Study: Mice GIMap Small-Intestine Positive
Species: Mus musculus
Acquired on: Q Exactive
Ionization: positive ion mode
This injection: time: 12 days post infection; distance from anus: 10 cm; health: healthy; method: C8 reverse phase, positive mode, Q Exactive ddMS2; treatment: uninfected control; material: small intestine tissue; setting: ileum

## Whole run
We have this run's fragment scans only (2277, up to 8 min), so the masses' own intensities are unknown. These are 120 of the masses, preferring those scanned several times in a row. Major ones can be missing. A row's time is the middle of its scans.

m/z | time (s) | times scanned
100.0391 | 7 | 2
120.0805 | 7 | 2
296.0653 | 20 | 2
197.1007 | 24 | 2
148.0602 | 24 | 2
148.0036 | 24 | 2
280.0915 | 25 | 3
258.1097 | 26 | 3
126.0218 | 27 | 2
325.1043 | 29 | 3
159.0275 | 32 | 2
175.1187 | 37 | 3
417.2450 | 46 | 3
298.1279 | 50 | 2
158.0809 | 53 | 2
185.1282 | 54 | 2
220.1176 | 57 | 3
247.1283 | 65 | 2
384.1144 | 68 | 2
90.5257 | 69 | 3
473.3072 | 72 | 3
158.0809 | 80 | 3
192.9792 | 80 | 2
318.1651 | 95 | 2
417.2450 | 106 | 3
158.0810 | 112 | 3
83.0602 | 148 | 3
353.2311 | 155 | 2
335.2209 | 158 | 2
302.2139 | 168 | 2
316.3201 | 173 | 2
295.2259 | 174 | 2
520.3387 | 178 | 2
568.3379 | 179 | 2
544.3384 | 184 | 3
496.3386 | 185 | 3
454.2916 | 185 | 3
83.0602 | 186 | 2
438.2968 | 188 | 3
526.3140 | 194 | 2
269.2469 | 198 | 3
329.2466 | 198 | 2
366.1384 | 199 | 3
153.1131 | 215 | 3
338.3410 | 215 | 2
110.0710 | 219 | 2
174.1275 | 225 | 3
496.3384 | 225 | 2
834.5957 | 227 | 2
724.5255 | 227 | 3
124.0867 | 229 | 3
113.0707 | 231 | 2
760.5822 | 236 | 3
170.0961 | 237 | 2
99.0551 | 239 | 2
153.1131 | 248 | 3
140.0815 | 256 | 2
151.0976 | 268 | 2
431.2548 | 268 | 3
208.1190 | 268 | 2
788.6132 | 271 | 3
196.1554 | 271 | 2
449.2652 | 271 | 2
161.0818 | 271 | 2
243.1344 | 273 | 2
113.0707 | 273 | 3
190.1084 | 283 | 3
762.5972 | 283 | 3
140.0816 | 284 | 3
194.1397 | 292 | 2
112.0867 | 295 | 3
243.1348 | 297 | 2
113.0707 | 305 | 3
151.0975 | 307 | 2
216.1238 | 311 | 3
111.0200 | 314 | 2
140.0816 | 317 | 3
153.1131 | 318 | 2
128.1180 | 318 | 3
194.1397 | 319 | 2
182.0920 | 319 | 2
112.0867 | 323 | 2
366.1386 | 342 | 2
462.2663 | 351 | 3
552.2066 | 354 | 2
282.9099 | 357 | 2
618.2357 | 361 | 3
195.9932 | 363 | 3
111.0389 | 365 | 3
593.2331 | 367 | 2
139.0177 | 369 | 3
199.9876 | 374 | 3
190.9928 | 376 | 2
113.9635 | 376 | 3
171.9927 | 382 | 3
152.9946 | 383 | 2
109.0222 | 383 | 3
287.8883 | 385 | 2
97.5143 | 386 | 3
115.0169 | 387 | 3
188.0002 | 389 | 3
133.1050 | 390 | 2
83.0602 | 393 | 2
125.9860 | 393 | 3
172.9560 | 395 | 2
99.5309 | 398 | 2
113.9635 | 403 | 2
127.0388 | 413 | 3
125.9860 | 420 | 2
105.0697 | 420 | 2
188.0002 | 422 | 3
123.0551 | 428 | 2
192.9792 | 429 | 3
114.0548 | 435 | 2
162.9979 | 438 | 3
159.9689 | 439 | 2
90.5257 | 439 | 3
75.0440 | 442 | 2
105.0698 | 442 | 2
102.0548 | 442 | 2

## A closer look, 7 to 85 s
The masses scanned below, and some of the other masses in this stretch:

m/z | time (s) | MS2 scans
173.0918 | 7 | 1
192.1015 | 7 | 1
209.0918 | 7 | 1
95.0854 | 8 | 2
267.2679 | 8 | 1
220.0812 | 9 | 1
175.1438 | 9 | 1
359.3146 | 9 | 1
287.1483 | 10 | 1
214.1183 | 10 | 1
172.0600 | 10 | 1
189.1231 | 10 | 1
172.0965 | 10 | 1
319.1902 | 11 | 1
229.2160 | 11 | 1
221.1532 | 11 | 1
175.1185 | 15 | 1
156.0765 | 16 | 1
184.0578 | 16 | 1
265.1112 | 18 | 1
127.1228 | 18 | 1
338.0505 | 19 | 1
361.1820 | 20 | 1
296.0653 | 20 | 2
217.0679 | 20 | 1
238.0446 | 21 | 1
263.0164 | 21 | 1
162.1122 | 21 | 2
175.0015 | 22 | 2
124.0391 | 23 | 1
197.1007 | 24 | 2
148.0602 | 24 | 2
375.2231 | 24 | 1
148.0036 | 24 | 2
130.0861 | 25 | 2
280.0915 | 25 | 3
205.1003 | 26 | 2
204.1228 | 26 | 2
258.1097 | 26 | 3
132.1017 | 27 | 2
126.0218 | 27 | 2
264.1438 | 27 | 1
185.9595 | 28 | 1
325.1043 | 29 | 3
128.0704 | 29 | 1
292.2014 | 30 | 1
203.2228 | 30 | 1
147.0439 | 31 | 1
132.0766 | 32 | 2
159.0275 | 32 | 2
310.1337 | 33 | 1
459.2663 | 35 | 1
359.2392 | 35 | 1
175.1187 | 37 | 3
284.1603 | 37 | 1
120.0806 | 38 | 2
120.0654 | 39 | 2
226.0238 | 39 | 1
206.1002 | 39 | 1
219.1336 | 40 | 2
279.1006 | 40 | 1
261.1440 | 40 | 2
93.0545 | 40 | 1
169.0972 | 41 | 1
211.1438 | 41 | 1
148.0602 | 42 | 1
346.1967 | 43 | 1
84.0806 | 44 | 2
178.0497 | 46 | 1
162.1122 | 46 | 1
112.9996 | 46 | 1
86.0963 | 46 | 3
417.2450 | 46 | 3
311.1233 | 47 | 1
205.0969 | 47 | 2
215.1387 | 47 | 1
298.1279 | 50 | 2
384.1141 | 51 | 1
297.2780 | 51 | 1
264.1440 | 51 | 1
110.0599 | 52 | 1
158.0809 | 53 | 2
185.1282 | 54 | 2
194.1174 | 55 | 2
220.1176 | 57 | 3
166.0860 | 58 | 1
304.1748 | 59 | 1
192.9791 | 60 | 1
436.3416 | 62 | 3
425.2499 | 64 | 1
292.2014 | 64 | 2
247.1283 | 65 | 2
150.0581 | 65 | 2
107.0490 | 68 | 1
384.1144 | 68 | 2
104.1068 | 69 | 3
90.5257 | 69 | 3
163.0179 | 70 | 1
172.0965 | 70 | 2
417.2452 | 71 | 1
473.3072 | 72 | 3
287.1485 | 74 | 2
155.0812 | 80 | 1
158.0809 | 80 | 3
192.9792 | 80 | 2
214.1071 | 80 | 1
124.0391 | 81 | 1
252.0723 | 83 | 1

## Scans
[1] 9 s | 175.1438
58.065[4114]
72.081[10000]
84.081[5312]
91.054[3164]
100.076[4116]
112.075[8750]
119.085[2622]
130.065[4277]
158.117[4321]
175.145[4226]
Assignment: C8H19N2O2+; most likely C8H18N2O2 as [M+H]+. No structure assigned. (p = 0.82).
Chance of each structure for C8H18N2O2 [M+H]+: CC(O)CC(=O)NCCCCN (in silico) 0.14 | CCC(O)C(=O)NCCCCN (in silico) 0.05 | none of these 0.81
Peaks: m/z 58.065 C3H8N+ (C5H11NO2 lost) | m/z 72.081 C4H10N+ (C4H9NO2 lost) | m/z 84.081 C5H10N+ (C3H9NO2 lost) | m/z 91.054 C7H7+ | m/z 100.076 C5H10NO+ (C3H9NO lost) | m/z 112.075 C6H10NO+ | m/z 158.117 C8H16NO2+ (NH3 lost) | m/z 175.145 C8H19N2O2+ precursor

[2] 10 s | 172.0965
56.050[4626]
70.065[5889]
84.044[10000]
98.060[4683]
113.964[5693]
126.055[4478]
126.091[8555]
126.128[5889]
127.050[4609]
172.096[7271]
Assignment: C8H14NO3+; most likely C8H13NO3 as [M+H]+. No structure assigned. (p = 0.75).
Peaks: m/z 56.050 C3H6N+ (C5H8O3 lost) | m/z 70.065 C4H8N+ (C4H6O3 lost) | m/z 84.044 C4H6NO+ (C4H8O2 lost) | m/z 98.060 C5H8NO+ (C3H6O2 lost) | m/z 126.055 C6H8NO2+ (C2H6O lost) | m/z 126.091 C7H12NO+ (CH2O2 lost) | m/z 172.096 C8H14NO3+ precursor

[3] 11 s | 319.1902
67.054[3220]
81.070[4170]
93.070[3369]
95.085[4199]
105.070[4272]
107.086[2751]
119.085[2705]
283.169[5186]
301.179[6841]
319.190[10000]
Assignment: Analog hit: Gitoxigenin | CC12CCC(O)CC1CCC1C2CCC2(C)C(C3=CC(=O)OC3)C(O)CC12O | [M+H-H2O]+ | delta -54.0470 | -C4H6. That gives C19H27O4+. The formula is firmer than the structure.
Peaks: m/z 67.054 C5H7+ | m/z 81.070 C6H9+ | m/z 93.070 C7H9+ | m/z 95.085 C7H11+ | m/z 105.070 C8H9+ | m/z 107.086 C8H11+ | m/z 119.085 C9H11+ | m/z 283.169 C19H23O2+ (2 H2O lost) | m/z 301.179 C19H25O3+ (H2O lost) | m/z 319.190 C19H27O4+ precursor

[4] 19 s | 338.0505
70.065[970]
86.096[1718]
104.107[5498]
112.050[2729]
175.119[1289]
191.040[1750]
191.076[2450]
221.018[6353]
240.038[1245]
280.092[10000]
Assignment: Fragments with one fitting formula: 112.050 C4H6N3O+, 104.107 C5H14NO+, 86.096 C5H12N+, 70.065 C4H8N+. Possible markers: 104.107 (choline), 86.096 (leucine or isoleucine immonium).

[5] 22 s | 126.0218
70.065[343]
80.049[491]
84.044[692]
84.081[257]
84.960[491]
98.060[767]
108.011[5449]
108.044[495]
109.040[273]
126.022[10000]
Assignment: [M+H]+ of C2H7NO3S: Taurine, NCCS(=O)(=O)O. (p = 0.98). Class: Organic sulfonic acids and derivatives.
Chance of each structure for C2H7NO3S [M+H]+: Taurine, NCCS(=O)(=O)O 0.98 | none of these 0.02
Peaks: m/z 108.011 C2H6NO2S+ (H2O lost) | m/z 126.022 C2H8NO3S+ precursor

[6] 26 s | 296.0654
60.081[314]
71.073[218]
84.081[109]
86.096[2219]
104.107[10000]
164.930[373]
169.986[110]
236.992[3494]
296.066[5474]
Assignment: [M+K]+ of C8H20NO6P: Glycero-3-phosphocholine, C[N+](C)(C)CCOP(=O)([O-])OCC(O)CO. (p = 0.95). Class: Glycerophospholipids.
Chance of each structure for C8H20NO6P [M+K]+: Glycero-3-phosphocholine, C[N+](C)(C)CCOP(=O)([O-])OCC(O)CO 0.95 | none of these 0.05
Peaks: m/z 86.096 C5H12N+ | m/z 104.107 C5H14NO+ choline | m/z 236.992 C5H11KO6P+ (*CCOP(=O)([O-])OCC(O)CO) | m/z 296.066 C8H20KNO6P+ precursor

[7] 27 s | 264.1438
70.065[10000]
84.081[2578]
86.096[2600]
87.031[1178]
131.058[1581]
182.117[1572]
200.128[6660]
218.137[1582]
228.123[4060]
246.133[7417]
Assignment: C11H22NO6+; most likely C11H21NO6 as [M+H]+. No structure assigned. (p = 0.96). Class: Carboxylic acids and derivatives.
Chance of each structure for C11H21NO6 [M+H]+: CC(C)CC(NCC(=O)C(O)C(O)CO)C(=O)O 0.42 | CC(C)CC(NCC1(O)OCC(O)C1O)C(=O)O (in silico) 0.06 | CCC(C)C(NCC(=O)C(O)C(O)CO)C(=O)O 0.04 | none of these 0.48
Peaks: m/z 70.065 C4H8N+ (C7H14O6 lost) | m/z 84.081 C5H10N+ (C6H12O6 lost) | m/z 86.096 C5H12N+ (C6H10O6 lost) | m/z 182.117 C10H16NO2+ | m/z 200.128 C10H18NO3+ (CH2O2 + H2O lost) | m/z 228.123 C11H18NO4+ (2 H2O lost) | m/z 246.133 C11H20NO5+ (H2O lost)

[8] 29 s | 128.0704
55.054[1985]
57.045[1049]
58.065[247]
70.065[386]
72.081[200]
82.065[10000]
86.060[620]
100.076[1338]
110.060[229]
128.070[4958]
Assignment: Ion formula C6H10NO2+; adduct and structure open. (p = 1.00).
Peaks: m/z 55.054 C4H7+ (C2H3NO2 lost) | m/z 82.065 C5H8N+ (CH2O2 lost) | m/z 86.060 C4H8NO+ (C2H2O lost) | m/z 100.076 C5H10NO+ (CO lost) | m/z 128.070 C6H10NO2+ precursor

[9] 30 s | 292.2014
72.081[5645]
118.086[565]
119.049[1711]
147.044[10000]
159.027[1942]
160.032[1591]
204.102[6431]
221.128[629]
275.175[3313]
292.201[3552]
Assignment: Level 3: related to the [M+H]+ ion of a known compound, NCCCCNCCCNC(=O)C=Cc1ccccc1, with +O (+15.9949 Da). That gives C16H25N3O2 ([M+H]+). Treat the relationship as a lead only.
Peaks: m/z 72.081 C4H10N+ | m/z 119.049 C8H7O+ (C8H19N3O lost) | m/z 147.044 C9H7O2+ (C7H19N3 lost) | m/z 204.102 C12H14NO2+ (C4H12N2 lost) | m/z 221.128 C12H17N2O2+ (C4H9N lost) | m/z 275.175 C16H23N2O2+ (NH3 lost) | m/z 292.201 C16H26N3O2+ precursor

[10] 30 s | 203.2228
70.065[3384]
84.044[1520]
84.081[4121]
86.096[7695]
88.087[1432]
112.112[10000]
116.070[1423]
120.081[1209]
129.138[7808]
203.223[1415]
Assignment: Level 3: C10H26N4 | [M+H]+ | Spermine or isomer | NCCCNCCCCNCCCN. Belongs to Organic nitrogen compounds / Organonitrogen compounds.
Peaks: m/z 70.065 C4H8N+ | m/z 84.081 C5H10N+ | m/z 129.138 C7H17N2+ (C3H10N2 lost) | m/z 203.223 C10H27N4+ precursor

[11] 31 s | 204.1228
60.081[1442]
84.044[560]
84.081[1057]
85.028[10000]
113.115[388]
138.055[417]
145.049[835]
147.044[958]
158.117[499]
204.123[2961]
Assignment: Ion formula C9H18NO4+; adduct and structure open. (p = 1.00).
Peaks: m/z 60.081 C3H10N+ (C6H8O4 lost) | m/z 84.044 C4H6NO+ (C5H12O3 lost) | m/z 84.081 C5H10N+ (C4H8O4 lost) | m/z 85.028 C4H5O2+ (C5H13NO2 lost) | m/z 138.055 C7H8NO2+ | m/z 145.049 C6H9O4+ (C3H9N lost) | m/z 158.117 C8H16NO2+ (CH2O2 lost) | m/z 204.123 C9H18NO4+ precursor

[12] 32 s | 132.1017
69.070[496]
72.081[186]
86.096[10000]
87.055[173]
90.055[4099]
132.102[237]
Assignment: Ion formula C6H14NO2+; adduct and structure open. (p = 1.00). Class: Carboxylic acids and derivatives. Possibly formed in the source.
Peaks: m/z 69.070 C5H9+ (CH5NO2 lost) | m/z 86.096 C5H12N+ (CH2O2 lost) | m/z 90.055 C3H8NO2+ (C3H6 lost) | m/z 132.102 C6H14NO2+ precursor

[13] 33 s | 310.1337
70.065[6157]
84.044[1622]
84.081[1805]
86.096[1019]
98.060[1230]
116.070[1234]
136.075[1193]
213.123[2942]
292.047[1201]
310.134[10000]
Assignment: Fragments with one fitting formula: 98.060 C5H8NO+, 86.096 C5H12N+, 84.081 C5H10N+, 84.044 C4H6NO+, 70.065 C4H8N+. Possible markers: 86.096 (leucine or isoleucine immonium), 84.081 (lysine or pipecolate immonium), 84.044 (glutamate or glutamine fragment).

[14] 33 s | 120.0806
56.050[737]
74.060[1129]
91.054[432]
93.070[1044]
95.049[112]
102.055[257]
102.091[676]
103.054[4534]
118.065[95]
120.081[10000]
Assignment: Ion formula C8H10N+; adduct and structure open. Possibly formed in the source. (p = 1.00).
Peaks: m/z 56.050 C3H6N+ (C5H4 lost) | m/z 91.054 C7H7+ (CH3N lost) | m/z 93.070 C7H9+ (HCN lost) | m/z 103.054 C8H7+ (NH3 lost) | m/z 120.081 C8H10N+ precursor

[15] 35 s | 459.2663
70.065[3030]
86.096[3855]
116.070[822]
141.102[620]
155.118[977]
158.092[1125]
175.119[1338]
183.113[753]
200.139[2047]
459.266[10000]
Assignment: C18H35N8O6+; most likely C18H34N8O6 as [M+H]+. No structure assigned. (p = 0.95). Class: Polypeptides.
Chance of each structure for C18H34N8O6 [M+H]+: CC(C)CC(NC(=O)C(N)CC(N)=O)C(=O)NCC(=O)NC(CCCNC(=N)N)C(=O)O (in silico) 0.12 | none of these 0.88
Peaks: m/z 70.065 C4H8N+ | m/z 86.096 C5H12N+ | m/z 116.070 C5H10NO2+ | m/z 141.102 C7H13N2O+ | m/z 155.118 C8H15N2O+ | m/z 158.092 C6H12N3O2+ | m/z 175.119 C6H15N4O2+ | m/z 183.113 C9H15N2O2+ | m/z 200.139 C9H18N3O2+ | m/z 459.266 C18H35N8O6+ precursor

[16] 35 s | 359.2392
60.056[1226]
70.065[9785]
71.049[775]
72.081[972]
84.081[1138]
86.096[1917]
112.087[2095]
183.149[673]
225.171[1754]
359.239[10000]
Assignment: C15H31N6O4+; most likely C15H30N6O4 as [M+H]+. No structure assigned. (p = 0.99). Class: Polypeptides.
Chance of each structure for C15H30N6O4 [M+H]+: Arg-Leu-Ala, CC(C)CC(NC(=O)C(N)CCCN=C(N)N)C(=O)NC(C)C(=O)O 0.16 | Arg-Ile-Ala, CCC(C)C(NC(=O)C(N)CCCN=C(N)N)C(=O)NC(C)C(=O)O 0.09 | none of these 0.75
Peaks: m/z 70.065 C4H8N+ | m/z 71.049 C4H7O+ | m/z 72.081 C4H10N+ | m/z 84.081 C5H10N+ | m/z 86.096 C5H12N+ | m/z 112.087 C5H10N3+ | m/z 183.149 C10H19N2O+ (C5H12N4O3 lost) | m/z 225.171 C11H21N4O+ (C4H10N2O3 lost) | m/z 359.239 C15H31N6O4+ precursor

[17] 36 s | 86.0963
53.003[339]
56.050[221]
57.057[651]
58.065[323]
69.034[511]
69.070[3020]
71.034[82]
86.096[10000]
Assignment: Ion formula C5H12N+; adduct and structure open. (p = 1.00).
Peaks: m/z 56.050 C3H6N+ (C2H6 lost) | m/z 58.065 C3H8N+ (C2H4 lost) | m/z 69.070 C5H9+ (NH3 lost) | m/z 86.096 C5H12N+ precursor

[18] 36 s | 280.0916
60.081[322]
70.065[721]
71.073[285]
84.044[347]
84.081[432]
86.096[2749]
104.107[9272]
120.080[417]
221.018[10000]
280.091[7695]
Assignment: Glycero-3-phosphocholine, C8H20NO6P, [M+Na]+, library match (level 2). SMILES C[N+](C)(C)CCOP(=O)([O-])OCC(O)CO No standard was run, so an isomer is possible. Compound class: Lipids and lipid-like molecules / Glycerophospholipids.
Peaks: m/z 60.081 C3H10N+ protonated trimethylamine | m/z 86.096 C5H12N+ (C3H8NaO6P lost) | m/z 104.107 C5H14NO+ choline | m/z 221.018 C5H11NaO6P+ (*CCOP(=O)([O-])OCC(O)CO) | m/z 280.091 C8H20NNaO6P+ precursor

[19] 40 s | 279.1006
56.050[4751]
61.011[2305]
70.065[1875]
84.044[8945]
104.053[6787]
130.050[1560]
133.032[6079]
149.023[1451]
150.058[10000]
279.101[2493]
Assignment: Level 3: C10H18N2O5S | [M+H]+ | gamma-Glutamylmethionine or isomer | CSCCC(N=C(O)CCC(N)C(=O)O)C(=O)O. Compound class: Organic acids and derivatives > Carboxylic acids and derivatives.
Peaks: m/z 56.050 C3H6N+ | m/z 61.011 C2H5S+ | m/z 84.044 C4H6NO+ (C6H13NO4S lost) | m/z 104.053 C4H10NS+ (C6H9NO5 lost) | m/z 130.050 C5H8NO3+ (C5H11NO2S lost) | m/z 133.032 C5H9O2S+ (C5H10N2O3 lost) | m/z 150.058 C5H12NO2S+ (C5H7NO3 lost) | m/z 279.101 C10H19N2O5S+ precursor

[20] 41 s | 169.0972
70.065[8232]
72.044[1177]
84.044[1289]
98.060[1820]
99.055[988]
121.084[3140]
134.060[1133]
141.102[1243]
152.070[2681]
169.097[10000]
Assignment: Ion formula C8H13N2O2+; adduct and structure open. (p = 0.96).
Chance of each structure for C8H12N2O2 [M+H]+: Cyclo(-Ala-Pro), CC1N=C(O)C2CCCN2C1=O 0.30 | N-prop-2-enoylpyrrolidine-2-carboxamide, C=CC(=O)NC(=O)C1CCCN1 0.18 | none of these 0.52
Peaks: m/z 70.065 C4H8N+ (C4H5NO2 lost) | m/z 72.044 C3H6NO+ (C5H7NO lost) | m/z 84.044 C4H6NO+ (C4H7NO lost) | m/z 98.060 C5H8NO+ (C3H5NO lost) | m/z 99.055 C4H7N2O+ (C4H6O lost) | m/z 134.060 C8H8NO+ (H2O + NH3 lost) | m/z 141.102 C7H13N2O+ (CO lost) | m/z 152.070 C8H10NO2+ (NH3 lost) | m/z 169.097 C8H13N2O2+ precursor

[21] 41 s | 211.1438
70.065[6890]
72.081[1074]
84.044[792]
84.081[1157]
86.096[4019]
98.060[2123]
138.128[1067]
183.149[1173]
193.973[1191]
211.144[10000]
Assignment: Tentative: Cyclo(proline-leucine) (C11H18N2O2, [M+H]+), CC(C)CC1NC(=O)C2CCCN2C1=O, or a close isomer. Compound class: Organic acids and derivatives / Carboxylic acids and derivatives.
Peaks: m/z 70.065 C4H8N+ (C7H11NO2 lost) | m/z 86.096 C5H12N+ (C6H7NO2 lost) | m/z 98.060 C5H8NO+ (C6H11NO lost) | m/z 138.128 C9H16N+ (C2H3NO2 lost) | m/z 183.149 C10H19N2O+ (CO lost) | m/z 211.144 C11H19N2O2+ precursor

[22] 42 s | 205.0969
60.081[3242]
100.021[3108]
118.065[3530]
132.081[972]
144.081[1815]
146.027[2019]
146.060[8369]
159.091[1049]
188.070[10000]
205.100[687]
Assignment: Tentative: Tryptophan (C11H12N2O2, [M+H]+), NC(Cc1c[nH]c2ccccc12)C(=O)O, or a close isomer. (Indoles and derivatives).
Peaks: m/z 118.065 C8H8N+ (C3H5NO2 lost) | m/z 132.081 C9H10N+ (C2H3NO2 lost) | m/z 144.081 C10H10N+ (CH3NO2 lost) | m/z 146.060 C9H8NO+ (C2H5NO lost) | m/z 159.091 C10H11N2+ (CH2O2 lost) | m/z 188.070 C11H10NO2+ (NH3 lost)

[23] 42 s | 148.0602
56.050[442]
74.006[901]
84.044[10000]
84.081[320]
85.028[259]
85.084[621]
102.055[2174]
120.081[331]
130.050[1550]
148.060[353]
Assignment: C5H9NO4, seen as [M+H]+. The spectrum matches glutamic acid, NC(CCC(=O)O)C(=O)O (MSI level 2). Stereochemistry is not determined. Belongs to Carboxylic acids and derivatives.
Peaks: m/z 56.050 C3H6N+ (C2H4O4 lost) | m/z 84.044 C4H6NO+ (CH2O2 + H2O lost) | m/z 85.028 C4H5O2+ (CH5NO2 lost) | m/z 102.055 C4H8NO2+ (CH2O2 lost) | m/z 130.050 C5H8NO3+ (H2O lost) | m/z 148.060 C5H10NO4+ precursor

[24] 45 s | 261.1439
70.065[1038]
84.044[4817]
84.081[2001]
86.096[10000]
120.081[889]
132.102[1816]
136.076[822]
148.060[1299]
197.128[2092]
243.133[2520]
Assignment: C11H21N2O5+; most likely C11H20N2O5 as [M+H]+. No structure assigned. (p = 0.96). Class: Carboxylic acids and derivatives.
Chance of each structure for C11H20N2O5 [M+H]+: Glu-Leu, CC(C)CC(NC(=O)C(N)CCC(=O)O)C(=O)O 0.19 | glutamylisoleucine, CCC(C)C(NC(=O)C(N)CCC(=O)O)C(=O)O 0.10 | none of these 0.71
Peaks: m/z 70.065 C4H8N+ (C7H13NO5 lost) | m/z 84.044 C4H6NO+ (C7H15NO4 lost) | m/z 84.081 C5H10N+ (C6H11NO5 lost) | m/z 86.096 C5H12N+ (C6H9NO5 lost) | m/z 120.081 C8H10N+ | m/z 132.102 C6H14NO2+ (C5H7NO3 lost) | m/z 136.076 C8H10NO+ | m/z 148.060 C5H10NO4+ (C6H11NO lost) | m/z 197.128 C10H17N2O2+ (CH2O2 + H2O lost) | m/z 243.133 C11H19N2O4+ (H2O lost)

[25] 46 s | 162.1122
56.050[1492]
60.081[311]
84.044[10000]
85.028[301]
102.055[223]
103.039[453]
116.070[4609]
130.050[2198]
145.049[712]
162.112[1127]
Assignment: Ion formula C7H16NO3+; adduct and structure open. (p = 1.00). Class: Organonitrogen compounds.
Peaks: m/z 56.050 C3H6N+ (C4H10O3 lost) | m/z 84.044 C4H6NO+ | m/z 103.039 C4H7O3+ (C3H9N lost) | m/z 116.070 C5H10NO2+ (C2H6O lost) | m/z 162.112 C7H16NO3+ precursor

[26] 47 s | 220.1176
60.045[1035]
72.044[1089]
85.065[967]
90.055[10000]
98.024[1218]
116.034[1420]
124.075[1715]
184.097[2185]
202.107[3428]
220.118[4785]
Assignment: [M+H]+, C9H17NO5, CC(C)(CO)C(O)C(=O)NCCC(=O)O, pantothenic acid [level 2] Isomers are not excluded. Class: Organic oxygen compounds > Organooxygen compounds.
Peaks: m/z 72.044 C3H6NO+ (C6H12O4 lost) | m/z 85.065 C5H9O+ (C4H9NO4 lost) | m/z 90.055 C3H8NO2+ (C6H10O3 lost) | m/z 98.024 C4H4NO2+ | m/z 116.034 C4H6NO3+ (*C(=O)NCCC(=O)O) | m/z 124.075 C7H10NO+ | m/z 184.097 C9H14NO3+ (2 H2O lost) | m/z 202.107 C9H16NO4+ (H2O lost) | m/z 220.118 C9H18NO5+ precursor

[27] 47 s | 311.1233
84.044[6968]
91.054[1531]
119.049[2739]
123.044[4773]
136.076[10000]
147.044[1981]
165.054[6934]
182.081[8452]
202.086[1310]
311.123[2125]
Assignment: Putatively Glutamyltyrosine (C14H18N2O6, [M+H]+): Oc1ccc(CC(NC(=O)CCC(N)C(=O)O)C(=O)O)cc1 A positional isomer or stereoisomer could give the same spectrum. Belongs to Organic acids and derivatives / Carboxylic acids and derivatives.
Peaks: m/z 84.044 C4H6NO+ | m/z 91.054 C7H7+ benzyl/tropylium | m/z 119.049 C8H7O+ (C6H12N2O5 lost) | m/z 123.044 C7H7O2+ (C7H12N2O4 lost) | m/z 136.076 C8H10NO+ tyrosine immonium | m/z 147.044 C9H7O2+ (C5H12N2O4 lost) | m/z 165.054 C9H9O3+ (*C(Cc1ccc(O)cc1)C(=O)O) | m/z 182.081 C9H12NO3+ (*NC(Cc1ccc(O)cc1)C(=O)O) | m/z 202.086 C12H12NO2+ (C2H7NO4 lost) | m/z 311.123 C14H19N2O6+ precursor

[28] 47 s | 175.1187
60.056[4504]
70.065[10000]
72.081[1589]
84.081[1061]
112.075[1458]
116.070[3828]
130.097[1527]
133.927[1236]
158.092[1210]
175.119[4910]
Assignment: C6H14N4O2, [M+H]+: Arginine or an isomer (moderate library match). N=C(N)NCCCC(N)C(=O)O. Belongs to Organic acids and derivatives > Carboxylic acids and derivatives.
Peaks: m/z 70.065 C4H8N+ (C2H7N3O2 lost) | m/z 72.081 C4H10N+ (C2H5N3O2 lost) | m/z 116.070 C5H10NO2+ (CH5N3 lost) | m/z 130.097 C5H12N3O+ (CH3NO lost) | m/z 158.092 C6H12N3O2+ (NH3 lost) | m/z 175.119 C6H15N4O2+ precursor

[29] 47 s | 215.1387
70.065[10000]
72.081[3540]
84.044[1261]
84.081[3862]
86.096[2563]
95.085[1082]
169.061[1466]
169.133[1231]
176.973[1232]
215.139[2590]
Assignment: C10H19N2O3+; most likely C10H18N2O3 as [M+H]+. No structure assigned. (p = 0.87). Class: Carboxylic acids and derivatives.
Peaks: m/z 70.065 C4H8N+ (C6H11NO3 lost) | m/z 72.081 C4H10N+ (C6H9NO3 lost) | m/z 84.044 C4H6NO+ (C6H13NO2 lost) | m/z 84.081 C5H10N+ (C5H9NO3 lost) | m/z 86.096 C5H12N+ (C5H7NO3 lost) | m/z 95.085 C7H11+ (C3H8N2O3 lost) | m/z 169.133 C9H17N2O+ (CH2O2 lost) | m/z 215.139 C10H19N2O3+ precursor

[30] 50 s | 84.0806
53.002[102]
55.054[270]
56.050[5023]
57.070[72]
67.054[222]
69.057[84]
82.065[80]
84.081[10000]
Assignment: Ion formula C5H10N+; adduct and structure open. (p = 1.00).
Peaks: m/z 55.054 C4H7+ (CH3N lost) | m/z 56.050 C3H6N+ (C2H4 lost) | m/z 67.054 C5H7+ (NH3 lost) | m/z 84.081 C5H10N+ precursor

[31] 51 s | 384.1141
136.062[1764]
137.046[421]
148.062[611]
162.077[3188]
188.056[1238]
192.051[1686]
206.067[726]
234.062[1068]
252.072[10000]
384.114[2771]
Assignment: C14H17N5O8, seen as [M+H]+. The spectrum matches S-N6-succinyladenosine, O=C(O)CC(Nc1ncnc2c1ncn2C1OC(CO)C(O)C1O)C(=O)O (MSI level 2). No standard was run, so an isomer is possible. (Nucleosides, nucleotides, and analogues > Purine nucleosides).
Peaks: m/z 136.062 C5H6N5+ protonated adenine | m/z 148.062 C6H6N5+ | m/z 162.077 C7H8N5+ | m/z 188.056 C8H6N5O+ (C6H12O7 lost) | m/z 192.051 C7H6N5O2+ (C7H12O6 lost) | m/z 206.067 C8H8N5O2+ (C6H10O6 lost) | m/z 234.062 C9H8N5O3+ (C5H10O5 lost) | m/z 252.072 C9H10N5O4+ (*n1cnc2c(NC(CC(=O)O)C(=O)O)ncnc21) | m/z 384.114 C14H18N5O8+ precursor

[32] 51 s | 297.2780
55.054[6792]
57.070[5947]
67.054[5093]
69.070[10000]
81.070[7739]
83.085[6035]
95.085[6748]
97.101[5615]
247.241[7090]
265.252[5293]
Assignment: Precursor loses CH4O to 265.252. Fragments with one fitting formula: 97.101 C7H13+, 95.085 C7H11+, 83.085 C6H11+, 81.070 C6H9+, 69.070 C5H9+, 67.054 C5H7+, 57.070 C4H9+, 55.054 C4H7+.

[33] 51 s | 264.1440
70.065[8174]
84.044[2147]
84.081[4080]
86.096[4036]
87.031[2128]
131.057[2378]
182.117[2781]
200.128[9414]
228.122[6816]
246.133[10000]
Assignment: C11H22NO6+; most likely C11H21NO6 as [M+H]+. No structure assigned. (p = 0.96). Class: Carboxylic acids and derivatives.
Chance of each structure for C11H21NO6 [M+H]+: CC(C)CC(NCC(=O)C(O)C(O)CO)C(=O)O 0.42 | CC(C)CC(NCC1(O)OCC(O)C1O)C(=O)O (in silico) 0.06 | CCC(C)C(NCC(=O)C(O)C(O)CO)C(=O)O 0.04 | none of these 0.48
Peaks: m/z 70.065 C4H8N+ (C7H14O6 lost) | m/z 84.044 C4H6NO+ (C7H16O5 lost) | m/z 84.081 C5H10N+ (C6H12O6 lost) | m/z 86.096 C5H12N+ (C6H10O6 lost) | m/z 182.117 C10H16NO2+ | m/z 200.128 C10H18NO3+ (CH2O2 + H2O lost) | m/z 228.122 C11H18NO4+ (2 H2O lost) | m/z 246.133 C11H20NO5+ (H2O lost)

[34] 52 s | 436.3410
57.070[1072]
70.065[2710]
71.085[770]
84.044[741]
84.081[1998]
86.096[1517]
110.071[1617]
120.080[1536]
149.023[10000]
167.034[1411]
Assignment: Ion formula C26H46NO4+; adduct and structure open. (p = 0.99). Class: Benzene and substituted derivatives.
Peaks: m/z 57.070 C4H9+ | m/z 71.085 C5H11+ | m/z 149.023 C8H5O3+ | m/z 167.034 C8H7O4+

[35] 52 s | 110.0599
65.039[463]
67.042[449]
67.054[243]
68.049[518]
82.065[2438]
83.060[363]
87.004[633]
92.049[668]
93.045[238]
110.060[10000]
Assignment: Best ion formula, uncertain: C6H8NO+. (p = 0.89).
Peaks: m/z 65.039 C5H5+ (CH3NO lost) | m/z 67.054 C5H7+ (HNCO lost) | m/z 68.049 C4H6N+ (C2H2O lost) | m/z 82.065 C5H8N+ (CO lost) | m/z 92.049 C6H6N+ (H2O lost) | m/z 110.060 C6H8NO+ precursor

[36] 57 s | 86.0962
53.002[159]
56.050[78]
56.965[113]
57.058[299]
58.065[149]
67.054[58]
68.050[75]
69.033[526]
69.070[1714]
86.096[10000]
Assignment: Ion formula C5H12N+; adduct and structure open. Possibly formed in the source. (p = 1.00).
Peaks: m/z 56.050 C3H6N+ (C2H6 lost) | m/z 58.065 C3H8N+ (C2H4 lost) | m/z 69.070 C5H9+ (NH3 lost) | m/z 86.096 C5H12N+ precursor

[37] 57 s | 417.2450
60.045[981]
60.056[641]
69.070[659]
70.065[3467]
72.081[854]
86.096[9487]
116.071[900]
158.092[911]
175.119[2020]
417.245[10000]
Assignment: C17H33N6O6+; most likely C17H32N6O6 as [M+H]+. No structure assigned. (p = 1.00). Class: Polypeptides.
Peaks: m/z 60.045 C2H6NO+ | m/z 69.070 C5H9+ | m/z 70.065 C4H8N+ | m/z 72.081 C4H10N+ | m/z 86.096 C5H12N+ | m/z 116.071 C5H10NO2+ | m/z 158.092 C6H12N3O2+ | m/z 175.119 C6H15N4O2+ | m/z 417.245 C17H33N6O6+ precursor

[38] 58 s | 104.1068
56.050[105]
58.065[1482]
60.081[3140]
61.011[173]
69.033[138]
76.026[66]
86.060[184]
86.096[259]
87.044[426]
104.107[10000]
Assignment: Ion formula C5H14NO+; adduct and structure open. (p = 1.00). Class: Organonitrogen compounds.
Peaks: m/z 58.065 C3H8N+ (C2H6O lost) | m/z 60.081 C3H10N+ (C2H4O lost) | m/z 86.096 C5H12N+ (H2O lost) | m/z 104.107 C5H14NO+ precursor

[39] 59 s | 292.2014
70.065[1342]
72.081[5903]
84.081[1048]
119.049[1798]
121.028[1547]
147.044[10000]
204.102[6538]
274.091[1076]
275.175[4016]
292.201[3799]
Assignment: Ion formula C16H26N3O2+; adduct and structure open. (p = 1.00).
Peaks: m/z 70.065 C4H8N+ | m/z 72.081 C4H10N+ | m/z 84.081 C5H10N+ | m/z 119.049 C8H7O+ (C8H19N3O lost) | m/z 121.028 C7H5O2+ (C9H21N3 lost) | m/z 147.044 C9H7O2+ (C7H19N3 lost) | m/z 204.102 C12H14NO2+ (C4H12N2 lost) | m/z 275.175 C16H23N2O2+ (NH3 lost) | m/z 292.201 C16H26N3O2+ precursor

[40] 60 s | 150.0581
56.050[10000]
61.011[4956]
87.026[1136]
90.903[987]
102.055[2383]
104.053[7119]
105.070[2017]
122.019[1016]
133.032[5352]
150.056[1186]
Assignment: Methionine, C5H11NO2S, [M+H]+, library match (level 2). SMILES CSCCC(N)C(=O)O. Class: Organic acids and derivatives > Carboxylic acids and derivatives.
Peaks: m/z 56.050 C3H6N+ (C2H6O2S lost) | m/z 61.011 C2H5S+ (C3H7NO2 lost) | m/z 87.026 C4H7S+ (CH5NO2 lost) | m/z 102.055 C4H8NO2+ (CH4S lost) | m/z 104.053 C4H10NS+ (CH2O2 lost) | m/z 133.032 C5H9O2S+ (NH3 lost)

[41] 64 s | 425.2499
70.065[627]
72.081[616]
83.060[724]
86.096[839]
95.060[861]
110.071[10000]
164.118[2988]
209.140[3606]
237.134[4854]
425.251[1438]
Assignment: C19H33N6O5+; most likely C19H32N6O5 as [M+H]+. No structure assigned. (p = 1.00). Class: Polypeptides.
Chance of each structure for C19H32N6O5 [M+H]+: CC(C)CC(NC(=O)C(NC(=O)C(N)Cc1cnc[nH]1)C(C)C)C(=O)NCC(=O)O (in silico) 0.14 | CCC(C)C(NC(=O)C(NC(=O)C(N)Cc1cnc[nH]1)C(C)C)C(=O)NCC(=O)O (in silico) 0.05 | none of these 0.81
Peaks: m/z 70.065 C4H8N+ | m/z 72.081 C4H10N+ | m/z 83.060 C4H7N2+ | m/z 86.096 C5H12N+ | m/z 95.060 C5H7N2+ | m/z 110.071 C5H8N3+ | m/z 164.118 C9H14N3+ | m/z 209.140 C10H17N4O+ | m/z 237.134 C11H17N4O2+ (C8H16N2O3 lost) | m/z 425.251 C19H33N6O5+ precursor

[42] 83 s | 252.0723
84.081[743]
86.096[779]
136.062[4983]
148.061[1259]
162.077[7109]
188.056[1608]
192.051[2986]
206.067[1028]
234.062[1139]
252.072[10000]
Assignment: Ion formula C9H10N5O4+; adduct and structure open. (p = 1.00). Class: Carboxylic acids and derivatives.
Peaks: m/z 136.062 C5H6N5+ (C4H4O4 lost) | m/z 148.061 C6H6N5+ (C3H4O4 lost) | m/z 162.077 C7H8N5+ (C2H2O4 lost) | m/z 188.056 C8H6N5O+ (CH2O2 + H2O lost) | m/z 192.051 C7H6N5O2+ (C2H4O2 lost) | m/z 206.067 C8H8N5O2+ (CH2O2 lost) | m/z 234.062 C9H8N5O3+ (H2O lost) | m/z 252.072 C9H10N5O4+ precursor

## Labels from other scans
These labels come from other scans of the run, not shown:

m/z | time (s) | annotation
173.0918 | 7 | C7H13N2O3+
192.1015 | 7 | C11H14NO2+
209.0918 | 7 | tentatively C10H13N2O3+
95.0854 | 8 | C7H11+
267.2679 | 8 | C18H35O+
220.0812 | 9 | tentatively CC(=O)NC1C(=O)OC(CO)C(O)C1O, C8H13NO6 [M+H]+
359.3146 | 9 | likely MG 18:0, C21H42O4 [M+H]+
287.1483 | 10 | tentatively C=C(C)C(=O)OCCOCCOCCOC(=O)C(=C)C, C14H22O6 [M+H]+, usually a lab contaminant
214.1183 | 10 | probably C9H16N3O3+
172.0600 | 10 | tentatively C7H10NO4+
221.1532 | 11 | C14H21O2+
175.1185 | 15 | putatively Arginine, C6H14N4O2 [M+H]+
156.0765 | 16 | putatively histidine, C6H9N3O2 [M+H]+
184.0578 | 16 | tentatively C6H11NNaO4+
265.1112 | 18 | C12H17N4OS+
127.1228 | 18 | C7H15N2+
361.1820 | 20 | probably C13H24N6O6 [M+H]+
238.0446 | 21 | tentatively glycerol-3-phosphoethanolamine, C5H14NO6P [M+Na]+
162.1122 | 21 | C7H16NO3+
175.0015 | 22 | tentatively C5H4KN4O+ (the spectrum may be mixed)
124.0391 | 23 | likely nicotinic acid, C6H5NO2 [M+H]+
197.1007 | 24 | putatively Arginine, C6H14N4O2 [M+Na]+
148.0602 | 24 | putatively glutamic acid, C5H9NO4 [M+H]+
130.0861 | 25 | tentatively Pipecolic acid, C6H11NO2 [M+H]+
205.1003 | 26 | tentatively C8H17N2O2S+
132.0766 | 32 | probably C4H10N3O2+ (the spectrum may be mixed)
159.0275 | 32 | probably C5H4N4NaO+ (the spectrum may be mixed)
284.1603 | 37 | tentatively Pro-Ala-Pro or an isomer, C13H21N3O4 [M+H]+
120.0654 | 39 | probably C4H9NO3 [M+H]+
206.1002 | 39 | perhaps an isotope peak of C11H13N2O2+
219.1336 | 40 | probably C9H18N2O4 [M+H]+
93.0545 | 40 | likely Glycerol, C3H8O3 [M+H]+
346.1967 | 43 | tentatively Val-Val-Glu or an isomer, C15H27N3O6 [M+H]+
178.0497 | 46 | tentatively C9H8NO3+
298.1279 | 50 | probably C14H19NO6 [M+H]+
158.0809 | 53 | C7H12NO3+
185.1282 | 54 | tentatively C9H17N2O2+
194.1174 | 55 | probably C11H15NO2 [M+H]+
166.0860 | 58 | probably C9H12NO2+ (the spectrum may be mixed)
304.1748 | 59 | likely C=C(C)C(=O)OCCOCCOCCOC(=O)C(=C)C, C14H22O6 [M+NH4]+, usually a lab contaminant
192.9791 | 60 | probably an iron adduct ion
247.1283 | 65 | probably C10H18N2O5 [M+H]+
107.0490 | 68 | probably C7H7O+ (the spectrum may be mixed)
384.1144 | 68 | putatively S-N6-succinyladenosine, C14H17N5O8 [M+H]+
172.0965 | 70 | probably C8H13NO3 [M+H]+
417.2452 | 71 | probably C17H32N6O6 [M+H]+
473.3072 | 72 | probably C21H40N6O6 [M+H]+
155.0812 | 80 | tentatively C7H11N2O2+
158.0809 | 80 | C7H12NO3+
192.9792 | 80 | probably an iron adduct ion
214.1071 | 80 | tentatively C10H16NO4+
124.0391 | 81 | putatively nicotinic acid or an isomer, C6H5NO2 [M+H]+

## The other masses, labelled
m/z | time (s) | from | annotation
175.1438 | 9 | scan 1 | probably C8H18N2O2 [M+H]+
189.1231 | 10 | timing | probably [M+NH4]+ of the molecule that gives 172.0965 (C8H13NO3)
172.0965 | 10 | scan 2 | probably C8H13NO3 [M+H]+
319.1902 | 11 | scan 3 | C19H27O4+
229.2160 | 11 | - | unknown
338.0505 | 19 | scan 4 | unknown
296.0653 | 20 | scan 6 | Glycero-3-phosphocholine, C8H20NO6P [M+K]+
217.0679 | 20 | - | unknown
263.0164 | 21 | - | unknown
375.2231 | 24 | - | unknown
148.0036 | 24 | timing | probably [M+Na]+ of the molecule that gives 126.0218 (Taurine)
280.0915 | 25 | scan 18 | putatively Glycero-3-phosphocholine, C8H20NO6P [M+Na]+
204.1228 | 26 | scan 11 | C9H18NO4+
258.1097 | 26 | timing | probably [M+H]+ of the molecule that gives 280.0915 (putatively Glycero-3-phosphocholine)
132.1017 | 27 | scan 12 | C6H14NO2+
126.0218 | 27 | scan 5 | Taurine, C2H7NO3S [M+H]+
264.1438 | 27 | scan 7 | probably C11H21NO6 [M+H]+
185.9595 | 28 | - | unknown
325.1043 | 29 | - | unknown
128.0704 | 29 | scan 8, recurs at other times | C6H10NO2+ (perhaps background, or a peak's tail)
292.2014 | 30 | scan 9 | probably C16H25N3O2 [M+H]+
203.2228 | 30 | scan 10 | tentatively Spermine or an isomer, C10H26N4 [M+H]+
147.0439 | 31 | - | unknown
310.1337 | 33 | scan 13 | unknown
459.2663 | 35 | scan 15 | probably C18H34N8O6 [M+H]+
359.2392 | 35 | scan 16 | probably C15H30N6O4 [M+H]+
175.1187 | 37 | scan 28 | tentatively Arginine or an isomer, C6H14N4O2 [M+H]+
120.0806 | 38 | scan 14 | C8H10N+
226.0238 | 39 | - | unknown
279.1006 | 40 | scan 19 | tentatively gamma-Glutamylmethionine or an isomer, C10H18N2O5S [M+H]+
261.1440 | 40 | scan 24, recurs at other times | probably C11H20N2O5 [M+H]+ (perhaps background, or a peak's tail)
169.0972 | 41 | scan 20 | C8H13N2O2+
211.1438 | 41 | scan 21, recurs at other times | tentatively Cyclo(proline-leucine) or an isomer, C11H18N2O2 [M+H]+ (perhaps background, or a peak's tail)
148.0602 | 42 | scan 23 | putatively glutamic acid, C5H9NO4 [M+H]+
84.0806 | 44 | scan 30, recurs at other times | C5H10N+ (perhaps background, or a peak's tail)
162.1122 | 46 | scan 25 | C7H16NO3+
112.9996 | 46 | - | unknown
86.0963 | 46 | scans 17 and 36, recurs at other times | C5H12N+ (perhaps background, or a peak's tail)
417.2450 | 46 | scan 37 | probably C17H32N6O6 [M+H]+
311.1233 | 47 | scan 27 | putatively Glutamyltyrosine, C14H18N2O6 [M+H]+
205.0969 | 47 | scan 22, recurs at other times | tentatively Tryptophan or an isomer, C11H12N2O2 [M+H]+ (perhaps background, or a peak's tail)
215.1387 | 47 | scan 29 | probably C10H18N2O3 [M+H]+
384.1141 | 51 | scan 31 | putatively S-N6-succinyladenosine, C14H17N5O8 [M+H]+
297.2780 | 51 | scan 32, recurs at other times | unknown (perhaps background, or a peak's tail)
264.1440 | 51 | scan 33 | probably C11H21NO6 [M+H]+
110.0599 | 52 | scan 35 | tentatively C6H8NO+
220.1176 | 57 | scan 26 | putatively pantothenic acid, C9H17NO5 [M+H]+
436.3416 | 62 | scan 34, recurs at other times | C26H46NO4+ (perhaps background, or a peak's tail)
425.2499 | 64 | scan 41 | probably C19H32N6O5 [M+H]+
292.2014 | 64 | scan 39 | C16H26N3O2+
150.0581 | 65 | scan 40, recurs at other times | putatively Methionine, C5H11NO2S [M+H]+ (perhaps background, or a peak's tail)
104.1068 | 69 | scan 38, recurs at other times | C5H14NO+ (perhaps background, or a peak's tail)
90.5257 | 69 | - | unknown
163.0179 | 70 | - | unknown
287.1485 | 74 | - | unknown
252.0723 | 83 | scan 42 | C9H10N5O4+

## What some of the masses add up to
- At 10 s, 2 masses probably come from one molecule, C8H13NO3: 172.0965 [M+H]+ and 189.1231 [M+NH4]+.
- At 25 s, 2 masses probably come from one molecule, putatively Glycero-3-phosphocholine (C8H20NO6P): 280.0915 [M+Na]+ and 258.1097 [M+H]+.
- At 27 s, 2 masses probably come from one molecule, Taurine (C2H7NO3S): 126.0218 [M+H]+ and 148.0036 [M+Na]+.